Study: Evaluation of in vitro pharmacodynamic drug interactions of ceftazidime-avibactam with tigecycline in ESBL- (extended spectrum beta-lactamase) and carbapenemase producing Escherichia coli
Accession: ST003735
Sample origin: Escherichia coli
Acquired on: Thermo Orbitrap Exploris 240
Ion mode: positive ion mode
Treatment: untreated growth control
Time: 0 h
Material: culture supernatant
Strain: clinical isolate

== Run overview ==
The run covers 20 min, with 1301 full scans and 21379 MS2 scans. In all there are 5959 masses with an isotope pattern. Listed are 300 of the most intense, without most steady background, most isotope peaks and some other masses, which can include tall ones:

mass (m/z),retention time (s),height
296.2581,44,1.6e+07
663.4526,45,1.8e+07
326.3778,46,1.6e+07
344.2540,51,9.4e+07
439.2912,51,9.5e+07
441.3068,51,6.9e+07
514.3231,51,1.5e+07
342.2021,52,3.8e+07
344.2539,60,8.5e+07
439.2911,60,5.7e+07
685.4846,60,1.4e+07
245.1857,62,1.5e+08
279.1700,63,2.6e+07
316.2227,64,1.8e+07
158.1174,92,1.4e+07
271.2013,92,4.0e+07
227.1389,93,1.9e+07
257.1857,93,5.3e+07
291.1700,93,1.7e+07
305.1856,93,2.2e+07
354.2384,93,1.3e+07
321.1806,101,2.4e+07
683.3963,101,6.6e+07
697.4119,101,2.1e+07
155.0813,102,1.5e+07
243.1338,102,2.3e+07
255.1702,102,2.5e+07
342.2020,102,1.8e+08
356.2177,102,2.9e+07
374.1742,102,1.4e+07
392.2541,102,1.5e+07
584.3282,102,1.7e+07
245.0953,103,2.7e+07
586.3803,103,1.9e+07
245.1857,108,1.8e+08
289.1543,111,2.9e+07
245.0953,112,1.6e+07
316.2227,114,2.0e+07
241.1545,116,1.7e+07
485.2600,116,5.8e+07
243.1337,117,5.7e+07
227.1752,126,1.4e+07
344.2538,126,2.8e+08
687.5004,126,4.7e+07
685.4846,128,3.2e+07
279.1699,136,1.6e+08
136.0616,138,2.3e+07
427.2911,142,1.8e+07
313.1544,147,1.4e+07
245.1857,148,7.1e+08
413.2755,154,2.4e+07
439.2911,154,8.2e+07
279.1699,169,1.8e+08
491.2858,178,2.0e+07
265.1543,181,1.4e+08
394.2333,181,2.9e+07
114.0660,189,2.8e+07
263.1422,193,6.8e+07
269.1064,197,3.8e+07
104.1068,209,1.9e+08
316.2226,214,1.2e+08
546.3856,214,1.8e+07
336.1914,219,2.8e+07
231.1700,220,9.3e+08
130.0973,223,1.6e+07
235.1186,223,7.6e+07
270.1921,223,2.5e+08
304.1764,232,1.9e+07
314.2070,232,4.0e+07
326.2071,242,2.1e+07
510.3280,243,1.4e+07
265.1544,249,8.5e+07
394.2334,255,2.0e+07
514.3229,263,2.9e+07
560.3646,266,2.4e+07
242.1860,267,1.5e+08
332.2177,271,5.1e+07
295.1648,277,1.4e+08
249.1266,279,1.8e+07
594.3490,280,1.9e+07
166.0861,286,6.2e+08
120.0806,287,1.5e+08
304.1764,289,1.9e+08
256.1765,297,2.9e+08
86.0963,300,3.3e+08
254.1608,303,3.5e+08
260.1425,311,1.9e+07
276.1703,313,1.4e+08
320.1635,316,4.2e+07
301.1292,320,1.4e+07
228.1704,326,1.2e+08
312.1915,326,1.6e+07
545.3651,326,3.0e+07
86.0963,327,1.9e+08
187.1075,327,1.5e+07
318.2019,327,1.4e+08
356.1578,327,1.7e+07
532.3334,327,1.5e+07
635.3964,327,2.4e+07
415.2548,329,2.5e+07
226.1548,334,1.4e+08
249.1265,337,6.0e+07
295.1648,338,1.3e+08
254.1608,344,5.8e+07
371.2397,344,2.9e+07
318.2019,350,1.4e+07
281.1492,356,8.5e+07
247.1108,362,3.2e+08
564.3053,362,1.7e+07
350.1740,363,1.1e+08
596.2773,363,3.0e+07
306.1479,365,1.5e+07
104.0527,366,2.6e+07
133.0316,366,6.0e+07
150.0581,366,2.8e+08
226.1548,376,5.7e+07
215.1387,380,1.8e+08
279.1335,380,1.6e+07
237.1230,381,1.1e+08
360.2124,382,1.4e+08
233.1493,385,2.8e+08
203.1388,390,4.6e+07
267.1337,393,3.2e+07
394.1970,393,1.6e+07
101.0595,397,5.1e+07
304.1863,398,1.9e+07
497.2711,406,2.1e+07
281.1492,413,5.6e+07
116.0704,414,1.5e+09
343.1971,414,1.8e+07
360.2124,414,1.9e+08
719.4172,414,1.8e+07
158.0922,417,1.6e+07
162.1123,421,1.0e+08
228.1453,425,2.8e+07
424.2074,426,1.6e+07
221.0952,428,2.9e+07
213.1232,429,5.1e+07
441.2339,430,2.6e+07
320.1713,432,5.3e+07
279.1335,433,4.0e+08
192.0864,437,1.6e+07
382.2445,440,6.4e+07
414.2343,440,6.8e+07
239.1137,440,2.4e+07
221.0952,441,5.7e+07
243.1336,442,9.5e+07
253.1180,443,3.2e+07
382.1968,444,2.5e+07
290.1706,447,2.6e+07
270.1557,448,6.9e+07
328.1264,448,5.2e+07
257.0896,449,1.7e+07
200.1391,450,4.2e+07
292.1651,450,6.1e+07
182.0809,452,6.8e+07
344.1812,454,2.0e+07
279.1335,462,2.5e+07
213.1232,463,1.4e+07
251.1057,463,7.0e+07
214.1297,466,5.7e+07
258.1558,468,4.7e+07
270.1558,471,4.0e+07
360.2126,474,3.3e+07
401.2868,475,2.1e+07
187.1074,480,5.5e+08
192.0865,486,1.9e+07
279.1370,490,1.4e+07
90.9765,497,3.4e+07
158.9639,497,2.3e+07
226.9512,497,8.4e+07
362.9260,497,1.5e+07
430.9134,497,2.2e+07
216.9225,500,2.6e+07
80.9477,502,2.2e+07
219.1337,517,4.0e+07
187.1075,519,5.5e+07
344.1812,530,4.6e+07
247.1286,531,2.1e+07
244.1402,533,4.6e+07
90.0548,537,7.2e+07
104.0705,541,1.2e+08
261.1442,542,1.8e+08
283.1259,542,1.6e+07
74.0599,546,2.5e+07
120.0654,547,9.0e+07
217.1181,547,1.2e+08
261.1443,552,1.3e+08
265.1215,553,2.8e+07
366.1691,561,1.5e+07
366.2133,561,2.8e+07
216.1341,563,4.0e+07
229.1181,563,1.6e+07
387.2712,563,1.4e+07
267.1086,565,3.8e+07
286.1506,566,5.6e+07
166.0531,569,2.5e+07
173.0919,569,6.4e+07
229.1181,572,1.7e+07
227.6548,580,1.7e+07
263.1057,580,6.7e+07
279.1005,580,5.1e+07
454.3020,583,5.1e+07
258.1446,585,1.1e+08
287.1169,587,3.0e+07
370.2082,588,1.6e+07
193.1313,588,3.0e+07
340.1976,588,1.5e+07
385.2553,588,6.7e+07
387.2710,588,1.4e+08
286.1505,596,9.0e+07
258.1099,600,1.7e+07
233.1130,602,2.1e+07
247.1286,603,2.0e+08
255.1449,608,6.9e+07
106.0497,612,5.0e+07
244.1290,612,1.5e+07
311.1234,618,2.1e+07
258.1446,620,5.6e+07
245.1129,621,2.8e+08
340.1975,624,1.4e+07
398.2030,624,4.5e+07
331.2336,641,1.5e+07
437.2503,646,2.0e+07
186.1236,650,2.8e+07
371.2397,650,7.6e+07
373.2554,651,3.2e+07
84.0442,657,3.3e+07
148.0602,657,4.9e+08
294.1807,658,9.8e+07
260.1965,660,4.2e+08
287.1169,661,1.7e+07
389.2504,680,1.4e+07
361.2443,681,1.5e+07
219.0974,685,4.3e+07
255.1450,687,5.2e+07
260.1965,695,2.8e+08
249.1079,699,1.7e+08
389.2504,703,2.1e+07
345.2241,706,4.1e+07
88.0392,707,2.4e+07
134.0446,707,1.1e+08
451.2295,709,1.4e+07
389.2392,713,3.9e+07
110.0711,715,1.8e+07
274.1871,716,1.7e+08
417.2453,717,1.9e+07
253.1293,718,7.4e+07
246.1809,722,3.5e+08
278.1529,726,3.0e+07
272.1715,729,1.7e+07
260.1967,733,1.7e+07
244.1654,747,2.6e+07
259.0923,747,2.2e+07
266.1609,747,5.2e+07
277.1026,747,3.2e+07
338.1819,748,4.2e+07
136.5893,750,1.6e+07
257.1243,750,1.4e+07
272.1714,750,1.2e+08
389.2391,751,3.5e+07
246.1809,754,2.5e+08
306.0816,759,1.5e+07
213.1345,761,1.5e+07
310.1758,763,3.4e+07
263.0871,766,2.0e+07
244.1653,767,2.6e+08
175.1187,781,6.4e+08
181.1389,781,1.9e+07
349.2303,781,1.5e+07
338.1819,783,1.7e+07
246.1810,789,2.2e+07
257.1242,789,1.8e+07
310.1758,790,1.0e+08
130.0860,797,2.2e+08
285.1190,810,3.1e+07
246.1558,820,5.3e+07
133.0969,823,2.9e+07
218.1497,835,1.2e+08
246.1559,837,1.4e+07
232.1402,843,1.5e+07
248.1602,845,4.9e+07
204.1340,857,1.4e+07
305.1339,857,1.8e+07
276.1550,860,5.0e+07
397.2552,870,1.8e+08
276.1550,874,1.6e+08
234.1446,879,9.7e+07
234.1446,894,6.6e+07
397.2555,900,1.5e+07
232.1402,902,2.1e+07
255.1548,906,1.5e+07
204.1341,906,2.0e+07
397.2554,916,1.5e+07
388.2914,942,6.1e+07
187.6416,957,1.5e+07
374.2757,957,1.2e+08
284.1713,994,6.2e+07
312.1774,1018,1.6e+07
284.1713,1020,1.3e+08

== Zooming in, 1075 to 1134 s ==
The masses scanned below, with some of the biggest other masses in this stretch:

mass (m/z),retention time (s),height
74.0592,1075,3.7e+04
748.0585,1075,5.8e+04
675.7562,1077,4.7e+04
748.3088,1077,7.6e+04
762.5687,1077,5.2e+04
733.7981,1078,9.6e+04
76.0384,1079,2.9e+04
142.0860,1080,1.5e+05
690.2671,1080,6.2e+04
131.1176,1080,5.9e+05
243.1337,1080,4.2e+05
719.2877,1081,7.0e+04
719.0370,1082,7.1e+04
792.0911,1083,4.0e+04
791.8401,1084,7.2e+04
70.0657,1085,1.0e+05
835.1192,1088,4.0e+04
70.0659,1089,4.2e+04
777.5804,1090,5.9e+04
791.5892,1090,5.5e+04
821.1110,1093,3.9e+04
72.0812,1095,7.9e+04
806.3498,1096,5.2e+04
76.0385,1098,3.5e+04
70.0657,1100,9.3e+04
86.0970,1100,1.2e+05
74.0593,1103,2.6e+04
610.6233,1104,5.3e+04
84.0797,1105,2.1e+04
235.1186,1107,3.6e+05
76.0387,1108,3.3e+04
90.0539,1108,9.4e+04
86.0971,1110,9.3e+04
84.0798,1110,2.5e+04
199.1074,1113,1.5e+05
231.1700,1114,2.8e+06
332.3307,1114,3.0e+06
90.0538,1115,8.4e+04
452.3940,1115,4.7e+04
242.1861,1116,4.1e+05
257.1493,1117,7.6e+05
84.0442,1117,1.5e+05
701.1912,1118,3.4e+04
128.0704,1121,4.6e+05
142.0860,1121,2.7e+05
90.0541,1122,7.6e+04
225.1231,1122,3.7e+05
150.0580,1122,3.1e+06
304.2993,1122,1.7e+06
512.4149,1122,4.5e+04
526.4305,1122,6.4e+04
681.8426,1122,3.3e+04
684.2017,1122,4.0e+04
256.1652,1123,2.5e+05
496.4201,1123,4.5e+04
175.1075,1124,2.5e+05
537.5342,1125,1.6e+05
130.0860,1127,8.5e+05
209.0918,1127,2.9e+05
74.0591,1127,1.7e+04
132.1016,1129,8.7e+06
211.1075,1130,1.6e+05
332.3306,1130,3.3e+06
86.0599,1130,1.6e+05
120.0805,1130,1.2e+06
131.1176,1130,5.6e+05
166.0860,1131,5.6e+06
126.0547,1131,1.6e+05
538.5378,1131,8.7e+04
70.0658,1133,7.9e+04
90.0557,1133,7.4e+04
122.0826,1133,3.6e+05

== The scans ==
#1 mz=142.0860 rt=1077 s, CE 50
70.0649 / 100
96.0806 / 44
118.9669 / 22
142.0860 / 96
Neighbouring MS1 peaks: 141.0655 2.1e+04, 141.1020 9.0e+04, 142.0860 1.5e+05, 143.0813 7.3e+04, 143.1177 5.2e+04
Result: Ion formula C7H12NO2+; adduct and structure open. (p = 1.00).
Assigned peaks:
- 142.0860 = C7H12NO2+ (precursor)
- 96.0806 = C6H10N+
- 70.0649 = C4H8N+

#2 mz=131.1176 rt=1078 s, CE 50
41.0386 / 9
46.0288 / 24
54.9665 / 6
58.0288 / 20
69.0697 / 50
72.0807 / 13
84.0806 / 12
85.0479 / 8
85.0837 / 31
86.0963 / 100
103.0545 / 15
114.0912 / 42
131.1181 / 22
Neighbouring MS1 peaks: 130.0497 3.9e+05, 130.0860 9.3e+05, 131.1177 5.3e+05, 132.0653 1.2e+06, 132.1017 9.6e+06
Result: Likely formula C6H14N2O ([M+H]+, ion C6H15N2O+). (p = 0.97). Likely class: Carboxylic acids and derivatives.
Assigned peaks:
- 131.1181 = C6H15N2O+ (precursor)
- 114.0912 = C6H12NO+
- 86.0963 = C5H12N+
- 84.0806 = C5H10N+
- 72.0807 = C4H10N+
- 69.0697 = C5H9+
- 58.0288 = C2H4NO+
- 46.0288 = CH4NO+
- 41.0386 = C3H5+
Possible structures for C6H14N2O [M+H]+ (probability):
- N-(5-aminopentyl)formamide, NCCCCCNC=O: 45%
- not listed: 55%

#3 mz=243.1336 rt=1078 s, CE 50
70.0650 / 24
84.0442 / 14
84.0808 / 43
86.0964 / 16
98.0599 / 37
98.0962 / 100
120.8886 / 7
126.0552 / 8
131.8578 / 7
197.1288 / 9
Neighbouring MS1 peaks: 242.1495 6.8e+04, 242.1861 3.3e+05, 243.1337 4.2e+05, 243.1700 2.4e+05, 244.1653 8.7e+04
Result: Ion formula C11H19N2O4+; adduct and structure open. (p = 0.99).
Assigned peaks:
- 197.1288 = C10H17N2O2+
- 126.0552 = C6H8NO2+
- 98.0962 = C6H12N+
- 98.0599 = C5H8NO+
- 86.0964 = C5H12N+
- 84.0808 = C5H10N+
- 84.0442 = C4H6NO+
- 70.0650 = C4H8N+

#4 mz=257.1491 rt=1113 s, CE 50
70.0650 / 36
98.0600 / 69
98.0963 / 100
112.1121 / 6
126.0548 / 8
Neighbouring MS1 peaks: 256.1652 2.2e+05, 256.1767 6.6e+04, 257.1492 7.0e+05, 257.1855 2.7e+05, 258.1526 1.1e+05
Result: Likely formula C12H20N2O4 ([M+H]+, ion C12H21N2O4+). (p = 0.89). Likely class: Carboxylic acids and derivatives.
Assigned peaks:
- 126.0548 = C6H8NO2+
- 112.1121 = C7H14N+
- 98.0963 = C6H12N+
- 98.0600 = C5H8NO+
- 70.0650 = C4H8N+

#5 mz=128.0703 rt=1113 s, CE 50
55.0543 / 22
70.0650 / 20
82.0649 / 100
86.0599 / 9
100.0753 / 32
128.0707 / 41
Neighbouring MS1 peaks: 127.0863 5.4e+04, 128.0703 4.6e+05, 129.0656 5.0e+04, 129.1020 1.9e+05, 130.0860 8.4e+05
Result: Likely formula C6H9NO2 ([M+H]+, ion C6H10NO2+). (p = 0.79). Likely class: Carboxylic acids and derivatives.
Assigned peaks:
- 128.0707 = C6H10NO2+ (precursor)
- 100.0753 = C5H10NO+
- 86.0599 = C4H8NO+
- 82.0649 = C5H8N+
- 70.0650 = C4H8N+
- 55.0543 = C4H7+

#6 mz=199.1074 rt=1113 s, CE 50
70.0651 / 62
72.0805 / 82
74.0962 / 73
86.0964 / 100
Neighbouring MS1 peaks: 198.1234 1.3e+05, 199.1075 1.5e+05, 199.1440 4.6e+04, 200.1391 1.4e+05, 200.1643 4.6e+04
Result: Ion formula C9H15N2O3+; adduct and structure open. (p = 0.99).
Assigned peaks:
- 86.0964 = C5H12N+
- 74.0962 = C4H12N+
- 72.0805 = C4H10N+
- 70.0651 = C4H8N+
Possible structures for C9H14N2O3 [M+H]+ (probability):
- Metharbital, CCC1(CC)C(=O)NC(=O)N(C)C1=O: 10%
- not listed: 90%

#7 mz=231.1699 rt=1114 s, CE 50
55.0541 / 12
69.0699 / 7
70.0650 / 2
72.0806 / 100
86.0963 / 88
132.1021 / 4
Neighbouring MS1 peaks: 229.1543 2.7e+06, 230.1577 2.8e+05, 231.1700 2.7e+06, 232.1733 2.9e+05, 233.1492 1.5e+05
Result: ValylIsoleucine, C11H22N2O3, [M+H]+, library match (level 2). SMILES N(C(=O)C(N)C(C)C)C(C(=O)O)C(C)CC Stereochemistry is not determined. Belongs to Carboxylic acids and derivatives.
Assigned peaks:
- 132.1021 = C6H14NO2+
- 86.0963 = C5H12N+
- 72.0806 = C4H10N+
- 70.0650 = C4H8N+
- 55.0541 = C4H7+

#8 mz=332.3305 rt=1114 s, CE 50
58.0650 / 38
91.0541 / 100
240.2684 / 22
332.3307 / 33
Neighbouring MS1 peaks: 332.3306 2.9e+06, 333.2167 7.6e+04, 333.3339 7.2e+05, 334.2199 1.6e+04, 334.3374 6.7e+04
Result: [M]+ of C23H42N: Benzyl-dimethyl-tetradecylammonium, CCCCCCCCCCCCCC[N+](C)(C)Cc1ccccc1, or an isomer much like it. (p = 0.97). Likely class: Benzene and substituted derivatives.
Assigned peaks:
- 332.3307 = C23H42N+ (precursor)
- 240.2684 = C16H34N+
- 91.0541 = C7H7+
- 58.0650 = C3H8N+

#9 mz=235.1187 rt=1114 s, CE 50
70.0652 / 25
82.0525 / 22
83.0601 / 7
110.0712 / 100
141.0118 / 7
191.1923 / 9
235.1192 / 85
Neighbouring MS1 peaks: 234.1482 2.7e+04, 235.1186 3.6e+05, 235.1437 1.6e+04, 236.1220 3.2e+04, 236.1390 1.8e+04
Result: Ion formula C11H15N4O2+; adduct and structure open. (p = 1.00). Likely class: Carboxylic acids and derivatives.
Assigned peaks:
- 235.1192 = C11H15N4O2+ (precursor)
- 110.0712 = C5H8N3+
- 83.0601 = C4H7N2+
- 70.0652 = C4H8N+

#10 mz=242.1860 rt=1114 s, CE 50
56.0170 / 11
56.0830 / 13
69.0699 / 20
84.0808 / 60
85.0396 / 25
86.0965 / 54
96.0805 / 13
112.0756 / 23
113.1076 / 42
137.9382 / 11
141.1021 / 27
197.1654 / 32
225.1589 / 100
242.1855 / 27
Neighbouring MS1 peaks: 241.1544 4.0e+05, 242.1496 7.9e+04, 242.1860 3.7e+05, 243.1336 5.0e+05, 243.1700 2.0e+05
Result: Ion formula C12H24N3O2+; adduct and structure open. (p = 0.98).
Assigned peaks:
- 242.1855 = C12H24N3O2+ (precursor)
- 225.1589 = C12H21N2O2+
- 197.1654 = C11H21N2O+
- 141.1021 = C7H13N2O+
- 113.1076 = C6H13N2+
- 112.0756 = C6H10NO+
- 96.0805 = C6H10N+
- 86.0965 = C5H12N+
- 85.0396 = C3H5N2O+
- 84.0808 = C5H10N+
- 69.0699 = C5H9+

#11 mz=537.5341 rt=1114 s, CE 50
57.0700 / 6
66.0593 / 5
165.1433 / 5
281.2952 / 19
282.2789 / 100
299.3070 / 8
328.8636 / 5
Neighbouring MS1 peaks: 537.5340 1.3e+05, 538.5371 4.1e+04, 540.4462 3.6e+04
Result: Likely formula C34H68N2O2 ([M+H]+, ion C34H69N2O2+). (p = 0.97). Likely class: Fatty Acyls.
Assigned peaks:
- 282.2789 = C18H36NO+
- 281.2952 = C18H37N2+
- 57.0700 = C4H9+
Possible structures for C34H68N2O2 [M+H]+ (probability):
- N-[2-(hexadecanoylamino)ethyl]hexadecanamide, CCCCCCCCCCCCCCCC(=O)NCCNC(=O)CCCCCCCCCCCCCCC: 55%
- 2-hexyl-N-[2-(2-hexyldecanoylamino)ethyl]decanamide, CCCCCCCCC(CCCCCC)C(=O)NCCNC(=O)C(CCCCCC)CCCCCCCC: 4%
- not listed: 41%

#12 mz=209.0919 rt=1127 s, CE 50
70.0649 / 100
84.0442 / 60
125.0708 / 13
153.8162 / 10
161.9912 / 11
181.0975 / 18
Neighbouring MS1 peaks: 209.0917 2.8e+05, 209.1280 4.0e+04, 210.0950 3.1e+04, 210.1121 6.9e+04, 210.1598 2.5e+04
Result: Ion formula C10H13N2O3+; adduct and structure open. (p = 1.00).
Assigned peaks:
- 181.0975 = C9H13N2O2+
- 125.0708 = C6H9N2O+
- 84.0442 = C4H6NO+
- 70.0649 = C4H8N+
Possible structures (probability):
- 1,7-diazatricyclo[7.3.0.03,7]dodecane-2,6,8-trione, O=C1C2CCC(=O)N2C(=O)C2CCCN12 as [M+H]+: 21%
- Cyclo(Pro-Glu), O=C(O)CCC1NC(=O)C2CCCN2C1=O as [M+H-H2O]+: 10%
- PyroGlu-Pro, O=C1CCC(C(=O)N2CCCC2C(=O)O)N1 as [M+H-H2O]+: 6%
- not listed: 63%

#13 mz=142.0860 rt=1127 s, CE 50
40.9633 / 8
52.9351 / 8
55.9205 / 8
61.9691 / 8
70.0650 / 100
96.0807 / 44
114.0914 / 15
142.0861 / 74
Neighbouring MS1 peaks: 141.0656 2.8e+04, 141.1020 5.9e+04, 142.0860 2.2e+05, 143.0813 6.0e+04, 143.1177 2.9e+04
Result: Ion formula C7H12NO2+; adduct and structure open. (p = 1.00).
Assigned peaks:
- 142.0861 = C7H12NO2+ (precursor)
- 114.0914 = C6H12NO+
- 96.0807 = C6H10N+
- 70.0650 = C4H8N+
Possible structures for C7H11NO2 [M+H]+ (probability):
- CC1OC(=O)C2CCCN12: 18%
- not listed: 82%

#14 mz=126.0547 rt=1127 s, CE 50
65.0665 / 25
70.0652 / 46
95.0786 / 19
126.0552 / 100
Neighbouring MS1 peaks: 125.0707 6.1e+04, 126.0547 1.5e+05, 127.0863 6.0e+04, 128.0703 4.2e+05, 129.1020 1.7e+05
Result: Ion formula C6H8NO2+; adduct and structure open. (p = 0.98).
Assigned peaks:
- 126.0552 = C6H8NO2+ (precursor)
- 70.0652 = C4H8N+

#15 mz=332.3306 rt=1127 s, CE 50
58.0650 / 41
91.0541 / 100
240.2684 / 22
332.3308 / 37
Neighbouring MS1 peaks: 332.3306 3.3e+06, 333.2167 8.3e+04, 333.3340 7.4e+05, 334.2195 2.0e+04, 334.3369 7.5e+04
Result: [M]+ of C23H42N: Benzyl-dimethyl-tetradecylammonium, CCCCCCCCCCCCCC[N+](C)(C)Cc1ccccc1, or an isomer much like it. (p = 0.97). Likely class: Benzene and substituted derivatives.
Assigned peaks:
- 332.3308 = C23H42N+ (precursor)
- 240.2684 = C16H34N+
- 91.0541 = C7H7+
- 58.0650 = C3H8N+

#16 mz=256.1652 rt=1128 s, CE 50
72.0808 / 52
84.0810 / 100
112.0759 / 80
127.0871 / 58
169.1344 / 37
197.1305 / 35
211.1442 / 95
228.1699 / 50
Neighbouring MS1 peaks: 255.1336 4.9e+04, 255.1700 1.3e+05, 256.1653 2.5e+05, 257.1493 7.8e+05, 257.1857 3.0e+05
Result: Ion formula C12H22N3O3+; adduct and structure open. (p = 0.99). Likely class: Carboxylic acids and derivatives.
Assigned peaks:
- 228.1699 = C11H22N3O2+
- 211.1442 = C11H19N2O2+
- 127.0871 = C6H11N2O+
- 112.0759 = C6H10NO+
- 84.0810 = C5H10N+
- 72.0808 = C4H10N+

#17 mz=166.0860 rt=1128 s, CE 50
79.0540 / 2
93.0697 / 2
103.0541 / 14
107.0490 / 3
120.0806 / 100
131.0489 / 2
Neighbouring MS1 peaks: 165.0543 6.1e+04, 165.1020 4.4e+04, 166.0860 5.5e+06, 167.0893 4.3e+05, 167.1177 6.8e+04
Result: Phenylalanine, C9H11NO2, [M+H]+, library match (level 2). SMILES OC(=O)C(N)Cc1ccccc1. Belongs to Carboxylic acids and derivatives.
Assigned peaks:
- 131.0489 = C9H7O+
- 120.0806 = C8H10N+
- 107.0490 = C7H7O+
- 103.0541 = C8H7+
- 93.0697 = C7H9+
- 79.0540 = C6H7+

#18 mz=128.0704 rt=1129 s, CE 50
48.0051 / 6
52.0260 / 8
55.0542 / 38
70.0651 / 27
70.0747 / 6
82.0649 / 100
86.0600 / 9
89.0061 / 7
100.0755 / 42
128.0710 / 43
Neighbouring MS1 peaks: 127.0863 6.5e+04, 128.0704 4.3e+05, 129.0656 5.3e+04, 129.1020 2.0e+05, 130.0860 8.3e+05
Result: Ion formula C6H10NO2+; adduct and structure open. (p = 1.00).
Assigned peaks:
- 128.0710 = C6H10NO2+ (precursor)
- 100.0755 = C5H10NO+
- 86.0600 = C4H8NO+
- 82.0649 = C5H8N+
- 70.0651 = C4H8N+
- 55.0542 = C4H7+

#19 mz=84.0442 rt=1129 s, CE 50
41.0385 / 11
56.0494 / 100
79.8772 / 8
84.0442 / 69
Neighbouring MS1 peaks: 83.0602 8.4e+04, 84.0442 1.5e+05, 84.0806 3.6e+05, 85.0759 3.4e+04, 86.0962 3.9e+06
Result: Ion formula C4H6NO+; adduct and structure open. May be an in-source fragment. (p = 0.97).
Assigned peaks:
- 84.0442 = C4H6NO+ (precursor)
- 56.0494 = C3H6N+
- 41.0385 = C3H5+

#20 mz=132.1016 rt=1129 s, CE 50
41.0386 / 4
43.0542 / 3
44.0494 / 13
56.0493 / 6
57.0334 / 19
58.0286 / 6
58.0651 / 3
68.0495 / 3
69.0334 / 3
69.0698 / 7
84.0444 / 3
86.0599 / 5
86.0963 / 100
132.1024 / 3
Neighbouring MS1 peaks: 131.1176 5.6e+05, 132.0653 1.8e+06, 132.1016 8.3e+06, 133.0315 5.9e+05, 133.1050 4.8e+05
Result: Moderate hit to Leucine, CC(C)CC(N)C(=O)O; C6H13NO2 as [M+H]+. The formula is firmer than the structure. Could also be Norleucine (CCCCC(N)C(=O)O). Belongs to Organic acids and derivatives > Carboxylic acids and derivatives.
Assigned peaks:
- 132.1024 = C6H14NO2+ (precursor)
- 86.0963 = C5H12N+
- 69.0698 = C5H9+
- 44.0494 = C2H6N+
- 43.0542 = C3H7+
- 41.0386 = C3H5+

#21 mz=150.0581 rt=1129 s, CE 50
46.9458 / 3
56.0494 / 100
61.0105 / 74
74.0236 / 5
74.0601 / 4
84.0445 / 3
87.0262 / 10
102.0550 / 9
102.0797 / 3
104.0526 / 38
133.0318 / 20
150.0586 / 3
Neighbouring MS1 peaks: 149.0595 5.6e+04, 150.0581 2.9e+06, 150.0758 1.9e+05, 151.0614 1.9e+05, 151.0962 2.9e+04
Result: C5H11NO2S, seen as [M+H]+. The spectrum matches Methionine, CSCCC(N)C(=O)O (MSI level 2). Compound class: Organic acids and derivatives > Carboxylic acids and derivatives.
Assigned peaks:
- 150.0586 = C5H12NO2S+ (precursor)
- 133.0318 = C5H9O2S+
- 104.0526 = C4H10NS+
- 102.0550 = C4H8NO2+
- 87.0262 = C4H7S+
- 84.0445 = C4H6NO+
- 74.0601 = C3H8NO+
- 74.0236 = C2H4NO2+
- 61.0105 = C2H5S+
- 56.0494 = C3H6N+

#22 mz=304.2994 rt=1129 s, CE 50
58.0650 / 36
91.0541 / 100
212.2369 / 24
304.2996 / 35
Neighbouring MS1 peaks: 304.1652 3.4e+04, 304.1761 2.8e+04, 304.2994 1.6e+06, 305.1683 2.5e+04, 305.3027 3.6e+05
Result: [M]+ of C21H38N: Benzododecinium, CCCCCCCCCCCC[N+](C)(C)Cc1ccccc1, or an isomer much like it. (p = 0.97). Likely class: Benzene and substituted derivatives.
Assigned peaks:
- 304.2996 = C21H38N+ (precursor)
- 212.2369 = C14H30N+
- 91.0541 = C7H7+
- 58.0650 = C3H8N+

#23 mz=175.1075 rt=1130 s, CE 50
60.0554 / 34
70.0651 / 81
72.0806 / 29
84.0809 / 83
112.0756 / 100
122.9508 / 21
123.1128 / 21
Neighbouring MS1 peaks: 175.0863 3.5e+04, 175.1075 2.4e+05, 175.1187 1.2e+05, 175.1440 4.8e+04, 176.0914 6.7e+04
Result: Ion formula C7H15N2O3+; adduct and structure open. (p = 0.99). Likely class: Carboxylic acids and derivatives.
Assigned peaks:
- 112.0756 = C6H10NO+
- 84.0809 = C5H10N+
- 72.0806 = C4H10N+
- 70.0651 = C4H8N+
Possible structures for C7H14N2O3 [M+H]+ (probability):
- N-epsilon-Formyl-L-lysine, NC(CCCCNC=O)C(=O)O: 20%
- not listed: 80%

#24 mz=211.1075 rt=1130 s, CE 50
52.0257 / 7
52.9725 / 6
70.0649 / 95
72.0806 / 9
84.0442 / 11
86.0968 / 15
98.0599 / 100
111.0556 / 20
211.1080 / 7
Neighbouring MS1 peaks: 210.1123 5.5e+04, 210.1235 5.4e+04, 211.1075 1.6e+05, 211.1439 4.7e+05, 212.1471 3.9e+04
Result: Ion formula C10H15N2O3+; adduct and structure open. (p = 0.99).
Assigned peaks:
- 211.1080 = C10H15N2O3+ (precursor)
- 111.0556 = C5H7N2O+
- 98.0599 = C5H8NO+
- 86.0968 = C5H12N+
- 84.0442 = C4H6NO+
- 72.0806 = C4H10N+
- 70.0649 = C4H8N+
Possible structures for C10H14N2O3 [M+H]+ (probability):
- Cyclic-Pro-hyp, O=C1C2CC(O)CN2C(=O)C2CCCN12: 10%
- not listed: 90%

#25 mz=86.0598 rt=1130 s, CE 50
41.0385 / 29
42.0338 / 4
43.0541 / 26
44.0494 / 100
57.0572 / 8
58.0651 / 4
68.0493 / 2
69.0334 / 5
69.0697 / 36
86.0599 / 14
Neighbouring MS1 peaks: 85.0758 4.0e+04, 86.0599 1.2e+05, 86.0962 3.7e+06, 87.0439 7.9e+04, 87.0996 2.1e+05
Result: Likely formula C4H7NO ([M+H]+, ion C4H8NO+). (p = 0.91).
Assigned peaks:
- 86.0599 = C4H8NO+ (precursor)
- 69.0334 = C4H5O+
- 44.0494 = C2H6N+
- 43.0541 = C3H7+
- 42.0338 = C2H4N+
- 41.0385 = C3H5+
Possible structures for C4H7NO [M+H]+ (probability):
- pyrrolidin-3-one, O=C1CCNC1: 10%
- 2-methylazetidin-3-one, CC1NCC1=O: 3%
- not listed: 87%

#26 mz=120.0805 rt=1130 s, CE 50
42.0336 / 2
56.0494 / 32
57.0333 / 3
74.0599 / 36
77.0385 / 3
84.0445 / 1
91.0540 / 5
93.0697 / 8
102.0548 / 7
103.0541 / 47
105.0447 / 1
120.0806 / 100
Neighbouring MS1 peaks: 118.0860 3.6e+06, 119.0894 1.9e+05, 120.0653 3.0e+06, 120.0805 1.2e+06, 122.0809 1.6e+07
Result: Ion formula C8H10N+; adduct and structure open. May be an in-source fragment. (p = 1.00).
Assigned peaks:
- 120.0806 = C8H10N+ (precursor)
- 103.0541 = C8H7+
- 93.0697 = C7H9+
- 91.0540 = C7H7+
- 77.0385 = C6H5+
- 56.0494 = C3H6N+

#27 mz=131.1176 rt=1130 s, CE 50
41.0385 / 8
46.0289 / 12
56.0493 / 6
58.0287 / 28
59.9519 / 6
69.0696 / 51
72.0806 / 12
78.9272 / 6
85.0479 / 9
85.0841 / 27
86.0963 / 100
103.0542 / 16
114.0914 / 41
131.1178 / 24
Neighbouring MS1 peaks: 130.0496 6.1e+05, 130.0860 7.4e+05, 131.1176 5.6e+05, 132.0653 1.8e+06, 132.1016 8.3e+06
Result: Likely formula C6H14N2O ([M+H]+, ion C6H15N2O+). (p = 0.97). Likely class: Carboxylic acids and derivatives.
Assigned peaks:
- 131.1178 = C6H15N2O+ (precursor)
- 114.0914 = C6H12NO+
- 86.0963 = C5H12N+
- 72.0806 = C4H10N+
- 69.0696 = C5H9+
- 58.0287 = C2H4NO+
- 56.0493 = C3H6N+
- 46.0289 = CH4NO+
- 41.0385 = C3H5+
Possible structures for C6H14N2O [M+H]+ (probability):
- N-(5-aminopentyl)formamide, NCCCCCNC=O: 45%
- not listed: 55%

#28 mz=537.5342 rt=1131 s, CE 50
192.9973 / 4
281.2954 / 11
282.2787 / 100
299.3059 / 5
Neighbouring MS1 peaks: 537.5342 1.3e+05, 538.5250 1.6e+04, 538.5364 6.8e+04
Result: Likely formula C34H68N2O2 ([M+H]+, ion C34H69N2O2+). (p = 0.99). Likely class: Fatty Acyls.
Assigned peaks:
- 299.3059 = C18H39N2O+
- 282.2787 = C18H36NO+
- 281.2954 = C18H37N2+
Possible structures for C34H68N2O2 [M+H]+ (probability):
- N-[2-(hexadecanoylamino)ethyl]hexadecanamide, CCCCCCCCCCCCCCCC(=O)NCCNC(=O)CCCCCCCCCCCCCCC: 59%
- not listed: 41%

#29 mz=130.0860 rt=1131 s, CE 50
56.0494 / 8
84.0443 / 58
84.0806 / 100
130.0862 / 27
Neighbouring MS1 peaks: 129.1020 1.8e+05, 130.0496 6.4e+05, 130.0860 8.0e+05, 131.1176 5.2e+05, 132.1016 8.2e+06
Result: Ion formula C6H12NO2+; adduct and structure open. (p = 1.00).
Assigned peaks:
- 130.0862 = C6H12NO2+ (precursor)
- 84.0806 = C5H10N+
- 84.0443 = C4H6NO+
- 56.0494 = C3H6N+

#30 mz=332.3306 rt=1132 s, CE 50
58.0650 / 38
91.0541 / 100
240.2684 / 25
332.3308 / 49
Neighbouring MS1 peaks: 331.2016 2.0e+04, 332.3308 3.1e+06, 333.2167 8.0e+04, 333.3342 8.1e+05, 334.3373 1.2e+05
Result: [M]+ of C23H42N: Benzyl-dimethyl-tetradecylammonium, CCCCCCCCCCCCCC[N+](C)(C)Cc1ccccc1, or an isomer much like it. (p = 0.97). Likely class: Benzene and substituted derivatives.
Assigned peaks:
- 332.3308 = C23H42N+ (precursor)
- 240.2684 = C16H34N+
- 91.0541 = C7H7+
- 58.0650 = C3H8N+

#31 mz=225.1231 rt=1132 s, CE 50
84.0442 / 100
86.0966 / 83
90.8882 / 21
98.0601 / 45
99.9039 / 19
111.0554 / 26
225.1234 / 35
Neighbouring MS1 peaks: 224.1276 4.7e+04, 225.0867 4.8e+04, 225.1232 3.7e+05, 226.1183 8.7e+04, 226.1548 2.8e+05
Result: Ion formula C11H17N2O3+; adduct and structure open. (p = 0.99).
Assigned peaks:
- 225.1234 = C11H17N2O3+ (precursor)
- 111.0554 = C5H7N2O+
- 98.0601 = C5H8NO+
- 86.0966 = C5H12N+
- 84.0442 = C4H6NO+

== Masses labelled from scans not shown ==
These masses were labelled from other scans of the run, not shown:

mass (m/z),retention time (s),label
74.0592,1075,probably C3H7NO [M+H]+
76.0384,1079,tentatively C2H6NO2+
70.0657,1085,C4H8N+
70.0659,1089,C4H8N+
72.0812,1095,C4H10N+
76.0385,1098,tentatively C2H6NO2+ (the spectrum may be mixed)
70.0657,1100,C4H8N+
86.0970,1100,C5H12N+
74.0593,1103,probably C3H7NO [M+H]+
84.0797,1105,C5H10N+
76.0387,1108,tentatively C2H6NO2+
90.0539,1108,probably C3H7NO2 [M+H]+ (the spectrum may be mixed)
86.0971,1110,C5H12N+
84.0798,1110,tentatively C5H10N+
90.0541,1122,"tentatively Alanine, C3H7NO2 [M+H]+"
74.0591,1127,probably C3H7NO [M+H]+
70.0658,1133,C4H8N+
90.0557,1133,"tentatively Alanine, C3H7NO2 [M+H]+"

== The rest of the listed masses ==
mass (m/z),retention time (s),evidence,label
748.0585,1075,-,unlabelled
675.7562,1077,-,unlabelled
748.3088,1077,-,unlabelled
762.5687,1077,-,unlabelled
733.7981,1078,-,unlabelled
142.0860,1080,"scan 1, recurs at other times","C7H12NO2+ (perhaps background, or a peak's tail)"
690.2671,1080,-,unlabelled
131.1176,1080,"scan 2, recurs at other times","probably C6H14N2O [M+H]+ (perhaps background, or a peak's tail)"
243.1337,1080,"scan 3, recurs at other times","C11H19N2O4+ (perhaps background, or a peak's tail)"
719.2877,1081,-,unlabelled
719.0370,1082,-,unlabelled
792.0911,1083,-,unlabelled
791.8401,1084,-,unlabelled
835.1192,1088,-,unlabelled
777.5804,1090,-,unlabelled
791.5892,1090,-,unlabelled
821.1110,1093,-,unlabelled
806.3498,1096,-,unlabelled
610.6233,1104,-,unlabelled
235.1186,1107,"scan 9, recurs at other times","C11H15N4O2+ (perhaps background, or a peak's tail)"
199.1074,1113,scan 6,C9H15N2O3+
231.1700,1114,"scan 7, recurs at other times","putatively ValylIsoleucine or an isomer, C11H22N2O3 [M+H]+ (perhaps background, or a peak's tail)"
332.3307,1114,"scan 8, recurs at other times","Benzyl-dimethyl-tetradecylammonium or an isomer, C23H42N [M]+, usually a lab contaminant (perhaps background, or a peak's tail)"
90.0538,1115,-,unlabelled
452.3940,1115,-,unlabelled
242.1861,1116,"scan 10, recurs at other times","C12H24N3O2+ (perhaps background, or a peak's tail)"
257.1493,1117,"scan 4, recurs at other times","probably C12H20N2O4 [M+H]+ (perhaps background, or a peak's tail)"
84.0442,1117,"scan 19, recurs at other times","C4H6NO+ (perhaps background, or a peak's tail)"
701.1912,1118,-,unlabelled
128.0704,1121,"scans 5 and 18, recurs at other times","probably C6H9NO2 [M+H]+ (perhaps background, or a peak's tail)"
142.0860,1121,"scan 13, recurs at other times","C7H12NO2+ (perhaps background, or a peak's tail)"
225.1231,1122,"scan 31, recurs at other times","C11H17N2O3+ (perhaps background, or a peak's tail)"
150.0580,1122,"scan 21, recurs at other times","putatively Methionine, C5H11NO2S [M+H]+ (perhaps background, or a peak's tail)"
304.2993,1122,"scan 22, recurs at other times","Benzododecinium or an isomer, C21H38N [M]+, usually a lab contaminant (perhaps background, or a peak's tail)"
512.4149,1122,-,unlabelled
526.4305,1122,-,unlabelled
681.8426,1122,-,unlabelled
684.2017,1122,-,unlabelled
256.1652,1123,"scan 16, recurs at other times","C12H22N3O3+ (perhaps background, or a peak's tail)"
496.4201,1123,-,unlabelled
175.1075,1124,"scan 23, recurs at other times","C7H15N2O3+ (perhaps background, or a peak's tail)"
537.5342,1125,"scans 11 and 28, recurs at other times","probably C34H68N2O2 [M+H]+ (perhaps background, or a peak's tail)"
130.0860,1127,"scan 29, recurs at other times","C6H12NO2+ (perhaps background, or a peak's tail)"
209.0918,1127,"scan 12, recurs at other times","C10H13N2O3+ (perhaps background, or a peak's tail)"
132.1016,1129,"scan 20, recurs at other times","tentatively Leucine or an isomer, C6H13NO2 [M+H]+ (perhaps background, or a peak's tail)"
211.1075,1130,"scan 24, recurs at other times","C10H15N2O3+ (perhaps background, or a peak's tail)"
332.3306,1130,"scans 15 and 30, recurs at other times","Benzyl-dimethyl-tetradecylammonium or an isomer, C23H42N [M]+, usually a lab contaminant (perhaps background, or a peak's tail)"
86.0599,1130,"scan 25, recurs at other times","probably C4H7NO [M+H]+ (perhaps background, or a peak's tail)"
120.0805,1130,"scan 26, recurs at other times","C8H10N+ (perhaps background, or a peak's tail)"
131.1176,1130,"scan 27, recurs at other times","probably C6H14N2O [M+H]+ (perhaps background, or a peak's tail)"
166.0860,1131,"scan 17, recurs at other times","putatively Phenylalanine, C9H11NO2 [M+H]+ (perhaps background, or a peak's tail)"
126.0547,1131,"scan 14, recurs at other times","C6H8NO2+ (perhaps background, or a peak's tail)"
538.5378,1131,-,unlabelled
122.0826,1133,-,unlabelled